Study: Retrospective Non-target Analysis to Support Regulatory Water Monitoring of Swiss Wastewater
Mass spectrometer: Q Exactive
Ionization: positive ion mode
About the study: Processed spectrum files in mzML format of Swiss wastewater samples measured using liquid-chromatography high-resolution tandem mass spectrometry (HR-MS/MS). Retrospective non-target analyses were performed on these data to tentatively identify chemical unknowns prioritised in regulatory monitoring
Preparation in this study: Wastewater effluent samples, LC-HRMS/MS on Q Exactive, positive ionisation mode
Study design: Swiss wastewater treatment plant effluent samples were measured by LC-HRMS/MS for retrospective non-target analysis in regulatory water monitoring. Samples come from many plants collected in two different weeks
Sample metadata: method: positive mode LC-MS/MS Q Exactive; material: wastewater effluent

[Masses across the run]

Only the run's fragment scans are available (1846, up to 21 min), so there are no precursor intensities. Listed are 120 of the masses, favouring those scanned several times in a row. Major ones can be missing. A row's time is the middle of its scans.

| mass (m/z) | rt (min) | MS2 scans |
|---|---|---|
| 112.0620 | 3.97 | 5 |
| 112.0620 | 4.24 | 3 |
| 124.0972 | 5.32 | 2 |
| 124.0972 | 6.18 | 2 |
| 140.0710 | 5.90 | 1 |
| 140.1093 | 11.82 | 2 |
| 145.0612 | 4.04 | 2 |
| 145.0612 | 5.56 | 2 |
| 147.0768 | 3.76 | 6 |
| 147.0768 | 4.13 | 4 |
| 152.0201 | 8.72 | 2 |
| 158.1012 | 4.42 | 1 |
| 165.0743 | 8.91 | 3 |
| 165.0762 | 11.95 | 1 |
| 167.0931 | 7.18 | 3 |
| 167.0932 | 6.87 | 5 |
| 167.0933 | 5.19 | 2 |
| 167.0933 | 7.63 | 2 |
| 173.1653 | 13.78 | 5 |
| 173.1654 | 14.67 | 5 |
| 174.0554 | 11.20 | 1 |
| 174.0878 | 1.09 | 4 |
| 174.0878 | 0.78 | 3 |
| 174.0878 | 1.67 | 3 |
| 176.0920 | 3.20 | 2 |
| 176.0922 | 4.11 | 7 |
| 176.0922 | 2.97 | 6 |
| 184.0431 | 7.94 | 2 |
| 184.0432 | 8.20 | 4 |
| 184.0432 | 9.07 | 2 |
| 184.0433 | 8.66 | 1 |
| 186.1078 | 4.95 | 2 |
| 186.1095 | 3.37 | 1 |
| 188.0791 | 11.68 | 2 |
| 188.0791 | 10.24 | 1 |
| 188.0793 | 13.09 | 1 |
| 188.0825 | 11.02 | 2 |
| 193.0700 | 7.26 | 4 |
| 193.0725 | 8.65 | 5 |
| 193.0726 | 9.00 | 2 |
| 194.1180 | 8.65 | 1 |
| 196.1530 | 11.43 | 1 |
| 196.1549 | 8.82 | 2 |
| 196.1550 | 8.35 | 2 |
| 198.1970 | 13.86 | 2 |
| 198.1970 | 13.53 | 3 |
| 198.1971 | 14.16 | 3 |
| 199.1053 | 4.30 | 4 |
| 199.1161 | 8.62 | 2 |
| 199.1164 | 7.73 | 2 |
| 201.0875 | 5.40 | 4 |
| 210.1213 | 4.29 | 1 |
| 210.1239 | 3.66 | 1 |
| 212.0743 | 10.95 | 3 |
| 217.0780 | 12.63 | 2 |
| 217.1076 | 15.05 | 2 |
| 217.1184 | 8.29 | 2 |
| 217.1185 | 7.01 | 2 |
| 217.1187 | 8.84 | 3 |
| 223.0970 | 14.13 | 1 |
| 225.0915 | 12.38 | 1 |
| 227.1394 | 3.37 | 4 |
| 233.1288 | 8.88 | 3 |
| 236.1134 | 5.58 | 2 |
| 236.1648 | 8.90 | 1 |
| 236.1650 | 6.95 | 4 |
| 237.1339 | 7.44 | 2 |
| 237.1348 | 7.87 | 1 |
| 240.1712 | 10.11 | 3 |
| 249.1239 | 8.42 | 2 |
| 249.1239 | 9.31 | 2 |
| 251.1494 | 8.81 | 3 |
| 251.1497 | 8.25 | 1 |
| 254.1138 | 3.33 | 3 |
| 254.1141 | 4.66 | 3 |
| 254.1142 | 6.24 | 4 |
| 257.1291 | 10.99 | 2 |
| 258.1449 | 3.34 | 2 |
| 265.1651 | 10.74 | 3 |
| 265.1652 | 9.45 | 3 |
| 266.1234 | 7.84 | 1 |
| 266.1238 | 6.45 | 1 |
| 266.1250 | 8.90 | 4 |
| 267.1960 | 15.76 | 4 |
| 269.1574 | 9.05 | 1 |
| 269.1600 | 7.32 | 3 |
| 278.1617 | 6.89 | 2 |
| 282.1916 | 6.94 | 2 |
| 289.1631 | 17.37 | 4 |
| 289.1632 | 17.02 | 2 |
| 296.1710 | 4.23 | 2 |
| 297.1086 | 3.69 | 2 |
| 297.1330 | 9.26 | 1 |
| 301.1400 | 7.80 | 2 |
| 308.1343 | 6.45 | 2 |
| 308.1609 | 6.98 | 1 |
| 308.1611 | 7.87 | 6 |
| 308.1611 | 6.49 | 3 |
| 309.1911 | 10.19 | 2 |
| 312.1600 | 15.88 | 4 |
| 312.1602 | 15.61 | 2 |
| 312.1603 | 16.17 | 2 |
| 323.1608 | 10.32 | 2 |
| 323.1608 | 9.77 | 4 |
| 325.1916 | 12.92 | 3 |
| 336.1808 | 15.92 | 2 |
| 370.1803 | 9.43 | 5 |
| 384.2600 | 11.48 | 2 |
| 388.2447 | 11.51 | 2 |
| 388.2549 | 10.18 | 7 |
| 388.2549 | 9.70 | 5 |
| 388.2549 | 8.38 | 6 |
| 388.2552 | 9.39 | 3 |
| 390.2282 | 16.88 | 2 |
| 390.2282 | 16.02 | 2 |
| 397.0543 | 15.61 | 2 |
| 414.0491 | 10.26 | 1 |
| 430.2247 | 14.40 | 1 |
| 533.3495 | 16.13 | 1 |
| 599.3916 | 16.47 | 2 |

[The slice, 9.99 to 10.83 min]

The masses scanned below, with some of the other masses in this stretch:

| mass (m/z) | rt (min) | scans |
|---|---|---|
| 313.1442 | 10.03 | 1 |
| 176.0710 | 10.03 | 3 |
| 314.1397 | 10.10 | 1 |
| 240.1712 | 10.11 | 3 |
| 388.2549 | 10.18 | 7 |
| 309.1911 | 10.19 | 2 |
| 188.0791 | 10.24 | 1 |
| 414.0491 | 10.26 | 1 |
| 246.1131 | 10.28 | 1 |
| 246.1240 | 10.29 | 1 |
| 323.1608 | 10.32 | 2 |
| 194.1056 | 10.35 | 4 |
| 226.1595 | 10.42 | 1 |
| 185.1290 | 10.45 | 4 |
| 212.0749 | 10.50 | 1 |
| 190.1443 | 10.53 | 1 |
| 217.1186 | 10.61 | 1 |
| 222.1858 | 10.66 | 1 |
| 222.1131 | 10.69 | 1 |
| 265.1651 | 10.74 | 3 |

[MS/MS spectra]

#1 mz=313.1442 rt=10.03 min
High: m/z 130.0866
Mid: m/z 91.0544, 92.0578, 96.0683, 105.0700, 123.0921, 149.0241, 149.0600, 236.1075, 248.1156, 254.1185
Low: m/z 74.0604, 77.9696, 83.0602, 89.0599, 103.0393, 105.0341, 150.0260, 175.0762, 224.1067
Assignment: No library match. No formula scored well. Fragments with one fitting formula: 130.0866 C6H12NO2+, 123.0921 C7H11N2+, 105.0700 C8H9+, 103.0393 C4H7O3+, 91.0544 C7H7+, 89.0599 C4H9O2+, 83.0602 C4H7N2+, 74.0604 C3H8NO+.

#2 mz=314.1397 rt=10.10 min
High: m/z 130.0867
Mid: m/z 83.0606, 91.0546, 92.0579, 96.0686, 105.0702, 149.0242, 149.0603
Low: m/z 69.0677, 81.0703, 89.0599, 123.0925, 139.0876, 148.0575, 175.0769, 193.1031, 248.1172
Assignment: Likely formula C18H19NO4 ([M+H]+, ion C18H20NO4+). (p = 0.81).
Fragment ions: m/z 81.0703 C6H9+; m/z 91.0546 C7H7+; m/z 105.0702 C8H9+; m/z 130.0867 C6H12NO2+; m/z 149.0242 C8H5O3+; m/z 149.0603 C9H9O2+; m/z 175.0769 C11H11O2+

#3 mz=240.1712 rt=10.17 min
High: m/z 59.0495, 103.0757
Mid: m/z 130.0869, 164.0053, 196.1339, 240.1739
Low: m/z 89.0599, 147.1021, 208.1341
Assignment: Composition C12H22N3O2+; not identified further. This scan alone may not settle the call. (p = 0.94).
Fragment ions: m/z 59.0495 C3H7O+; m/z 103.0757 C5H11O2+; m/z 130.0869 C6H12NO2+; m/z 196.1339 C11H18NO2+ (CH4N2 lost); m/z 240.1739 C12H22N3O2+ (precursor)

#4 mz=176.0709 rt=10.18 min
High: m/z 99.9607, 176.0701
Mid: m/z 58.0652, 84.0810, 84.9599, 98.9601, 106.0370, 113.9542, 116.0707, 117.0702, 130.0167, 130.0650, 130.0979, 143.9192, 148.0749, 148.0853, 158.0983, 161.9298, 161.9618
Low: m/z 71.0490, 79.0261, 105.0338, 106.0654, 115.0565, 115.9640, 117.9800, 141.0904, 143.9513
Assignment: Tentative composition C10H10NO2+. This spectrum alone may not be enough to confirm it.

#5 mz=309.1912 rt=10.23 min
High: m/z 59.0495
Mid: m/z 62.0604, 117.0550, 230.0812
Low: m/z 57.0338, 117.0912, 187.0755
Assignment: Tentative composition C14H29O7+. This scan alone may not settle the call. (p = 0.90).
Fragment ions: m/z 57.0338 C3H5O+; m/z 59.0495 C3H7O+; m/z 117.0550 C5H9O3+; m/z 117.0912 C6H13O2+

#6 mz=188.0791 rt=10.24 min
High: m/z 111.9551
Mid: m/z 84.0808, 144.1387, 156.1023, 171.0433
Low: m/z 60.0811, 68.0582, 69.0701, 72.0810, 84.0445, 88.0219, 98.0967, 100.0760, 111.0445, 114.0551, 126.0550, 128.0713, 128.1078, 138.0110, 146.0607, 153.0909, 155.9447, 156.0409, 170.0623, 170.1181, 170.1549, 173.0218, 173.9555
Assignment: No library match. No formula scored well. Fragments with one fitting formula: 128.0713 C6H10NO2+, 114.0551 C5H8NO2+, 84.0808 C5H10N+, 84.0445 C4H6NO+, 72.0810 C4H10N+, 69.0701 C5H9+.

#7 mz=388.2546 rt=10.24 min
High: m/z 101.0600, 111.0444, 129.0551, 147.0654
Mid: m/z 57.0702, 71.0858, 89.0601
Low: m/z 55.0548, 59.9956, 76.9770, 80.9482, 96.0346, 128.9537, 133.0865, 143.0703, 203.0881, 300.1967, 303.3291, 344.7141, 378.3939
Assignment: Reads as magnesium adduct ion (MgC18H38NO6+). (p = 0.58)

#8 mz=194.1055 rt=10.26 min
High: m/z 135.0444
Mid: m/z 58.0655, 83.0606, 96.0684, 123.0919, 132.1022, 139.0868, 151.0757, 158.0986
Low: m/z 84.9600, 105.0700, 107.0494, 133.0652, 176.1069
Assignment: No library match. No formula scored well. Fragments with one fitting formula: 139.0868 C7H11N2O+, 123.0919 C7H11N2+, 83.0606 C4H7N2+, 58.0655 C3H8N+.

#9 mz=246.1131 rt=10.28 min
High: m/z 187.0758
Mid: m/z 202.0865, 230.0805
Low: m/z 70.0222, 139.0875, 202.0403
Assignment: Tentative composition C14H16NO3+. (p = 0.81).
Fragment ions: m/z 187.0758 C12H11O2+ (C2H5NO lost); m/z 202.0865 C12H12NO2+ (C2H4O lost)

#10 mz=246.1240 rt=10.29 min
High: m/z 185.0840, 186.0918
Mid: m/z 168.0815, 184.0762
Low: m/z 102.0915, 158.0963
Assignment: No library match. Tentative formulas, best first: C13H16N3O2+ 0.86. If right, neutral C13H15N3O2, [M+H]+. Assuming C13H16N3O2+: fragments: 186.0918 C12H12NO+, 184.0762 C12H10NO+, 168.0815 C12H10N+, 158.0963 C11H12N+, 102.0915 C5H12NO+.

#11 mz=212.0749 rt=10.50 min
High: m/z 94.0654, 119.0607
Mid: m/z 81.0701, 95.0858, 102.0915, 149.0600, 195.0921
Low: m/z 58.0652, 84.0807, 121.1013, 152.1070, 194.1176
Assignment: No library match. No formula scored well. Fragments with one fitting formula: 95.0858 C7H11+, 94.0654 C6H8N+, 84.0807 C5H10N+, 81.0701 C6H9+, 58.0652 C3H8N+.

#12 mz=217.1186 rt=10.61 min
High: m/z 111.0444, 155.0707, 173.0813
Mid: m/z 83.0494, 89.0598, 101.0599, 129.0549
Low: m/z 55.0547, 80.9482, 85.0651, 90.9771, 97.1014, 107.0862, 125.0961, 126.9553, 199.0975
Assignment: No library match. No formula scored well. Fragments with one fitting formula: 173.0813 C8H13O4+, 155.0707 C8H11O3+, 129.0549 C6H9O3+, 125.0961 C8H13O+, 111.0444 C6H7O2+, 107.0862 C8H11+, 101.0599 C5H9O2+, 97.1014 C7H13+, 89.0598 C4H9O2+, 83.0494 C5H7O+, 55.0547 C4H7+.

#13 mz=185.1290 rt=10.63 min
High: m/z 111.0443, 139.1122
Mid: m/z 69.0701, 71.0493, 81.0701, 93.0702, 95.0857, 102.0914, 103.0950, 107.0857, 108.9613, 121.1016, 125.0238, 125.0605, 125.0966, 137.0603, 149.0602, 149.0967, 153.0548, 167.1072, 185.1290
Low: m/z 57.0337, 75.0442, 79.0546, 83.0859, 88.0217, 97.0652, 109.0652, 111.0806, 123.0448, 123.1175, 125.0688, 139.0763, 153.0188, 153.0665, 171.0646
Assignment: Tentative composition C9H17N2O2+. This spectrum alone may not be enough to confirm it.

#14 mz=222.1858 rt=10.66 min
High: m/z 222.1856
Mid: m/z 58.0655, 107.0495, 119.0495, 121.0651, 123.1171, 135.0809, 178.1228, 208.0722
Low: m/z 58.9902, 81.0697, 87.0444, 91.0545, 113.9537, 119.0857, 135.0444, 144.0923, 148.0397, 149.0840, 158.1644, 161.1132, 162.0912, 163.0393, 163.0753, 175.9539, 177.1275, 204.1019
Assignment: [M+H]+ of C14H23NO; best candidate, uncertain: Tapentadol, CCC(c1cccc(O)c1)C(C)CN(C)C. (p = 0.57). Likely class: Benzene and substituted derivatives.
Fragment ions: m/z 58.0655 C3H8N+; m/z 81.0697 C6H9+; m/z 91.0545 C7H7+; m/z 107.0495 C7H7O+; m/z 119.0495 C8H7O+; m/z 119.0857 C9H11+; m/z 121.0651 C8H9O+; m/z 123.1171 C9H15+ (C5H9NO lost); m/z 135.0809 C9H11O+ (C5H13N lost); m/z 177.1275 C12H17O+ (C2H7N lost); m/z 178.1228 C11H16NO+ (C3H8 lost); m/z 222.1856 C14H24NO+ (precursor)
Ranked candidates for C14H23NO [M+H]+: Tapentadol, CCC(c1cccc(O)c1)C(C)CN(C)C, p=0.57; none of these, p=0.43

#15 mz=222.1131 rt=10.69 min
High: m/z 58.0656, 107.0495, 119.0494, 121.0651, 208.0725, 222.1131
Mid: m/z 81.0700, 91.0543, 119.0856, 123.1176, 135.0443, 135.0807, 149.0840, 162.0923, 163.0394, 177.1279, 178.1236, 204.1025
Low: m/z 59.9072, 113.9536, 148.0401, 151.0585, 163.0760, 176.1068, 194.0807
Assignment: Composition C12H16NO3+; not identified further. (p = 0.99).
Fragment ions: m/z 58.0656 C3H8N+; m/z 81.0700 C6H9+; m/z 91.0543 C7H7+; m/z 107.0495 C7H7O+; m/z 119.0494 C8H7O+; m/z 119.0856 C9H11+; m/z 121.0651 C8H9O+; m/z 123.1176 C9H15+ (C3HNO3 lost); m/z 135.0443 C8H7O2+ (C4H9NO lost); m/z 135.0807 C9H11O+ (C3H5NO2 lost); m/z 148.0401 C8H6NO2+ (C4H10O lost); m/z 149.0840 C9H11NO+•; m/z 162.0923 C10H12NO+ (C2H4O2 lost); m/z 163.0394 C9H7O3+ (C3H9N lost); m/z 163.0760 C10H11O2+ (C2H5NO lost); m/z 176.1068 C11H14NO+ (CH2O2 lost); m/z 178.1236 C11H16NO+ (CO2 lost); m/z 204.1025 C12H14NO2+ (H2O lost); m/z 222.1131 C12H16NO3+ (precursor)

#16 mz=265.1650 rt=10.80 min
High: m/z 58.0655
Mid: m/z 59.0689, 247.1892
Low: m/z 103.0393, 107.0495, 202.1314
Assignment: Tentative composition C12H25O6+. This scan alone may not settle the call. Some main peaks are unassigned, so the spectrum may be mixed.

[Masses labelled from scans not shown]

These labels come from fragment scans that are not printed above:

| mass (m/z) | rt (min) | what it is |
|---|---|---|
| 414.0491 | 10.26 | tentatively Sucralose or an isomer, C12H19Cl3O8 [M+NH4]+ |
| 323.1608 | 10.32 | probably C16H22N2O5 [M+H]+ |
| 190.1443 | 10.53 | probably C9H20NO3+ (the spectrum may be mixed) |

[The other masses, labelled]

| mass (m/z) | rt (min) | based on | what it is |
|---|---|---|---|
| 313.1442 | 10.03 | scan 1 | not assigned |
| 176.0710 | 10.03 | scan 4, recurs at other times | tentatively C10H10NO2+ (perhaps background, or a peak's tail) |
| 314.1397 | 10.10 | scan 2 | probably C18H19NO4 [M+H]+ |
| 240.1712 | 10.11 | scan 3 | probably C12H22N3O2+ |
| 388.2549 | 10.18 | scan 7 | probably a magnesium adduct ion |
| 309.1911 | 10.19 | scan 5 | tentatively C14H29O7+ |
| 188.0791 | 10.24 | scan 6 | not assigned |
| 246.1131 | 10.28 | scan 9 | tentatively C14H16NO3+ |
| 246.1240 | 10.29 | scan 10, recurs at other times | not assigned (perhaps background, or a peak's tail) |
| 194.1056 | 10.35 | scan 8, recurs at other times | not assigned (perhaps background, or a peak's tail) |
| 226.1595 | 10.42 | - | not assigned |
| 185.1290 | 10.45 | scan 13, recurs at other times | tentatively C9H17N2O2+ (perhaps background, or a peak's tail) |
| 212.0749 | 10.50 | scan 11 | not assigned |
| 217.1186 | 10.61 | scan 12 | not assigned |
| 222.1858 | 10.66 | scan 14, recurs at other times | tentatively Tapentadol, C14H23NO [M+H]+ (perhaps background, or a peak's tail) |
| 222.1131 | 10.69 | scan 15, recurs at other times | C12H16NO3+ (perhaps background, or a peak's tail) |
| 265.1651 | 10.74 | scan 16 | tentatively C12H25O6+ (the spectrum may be mixed) |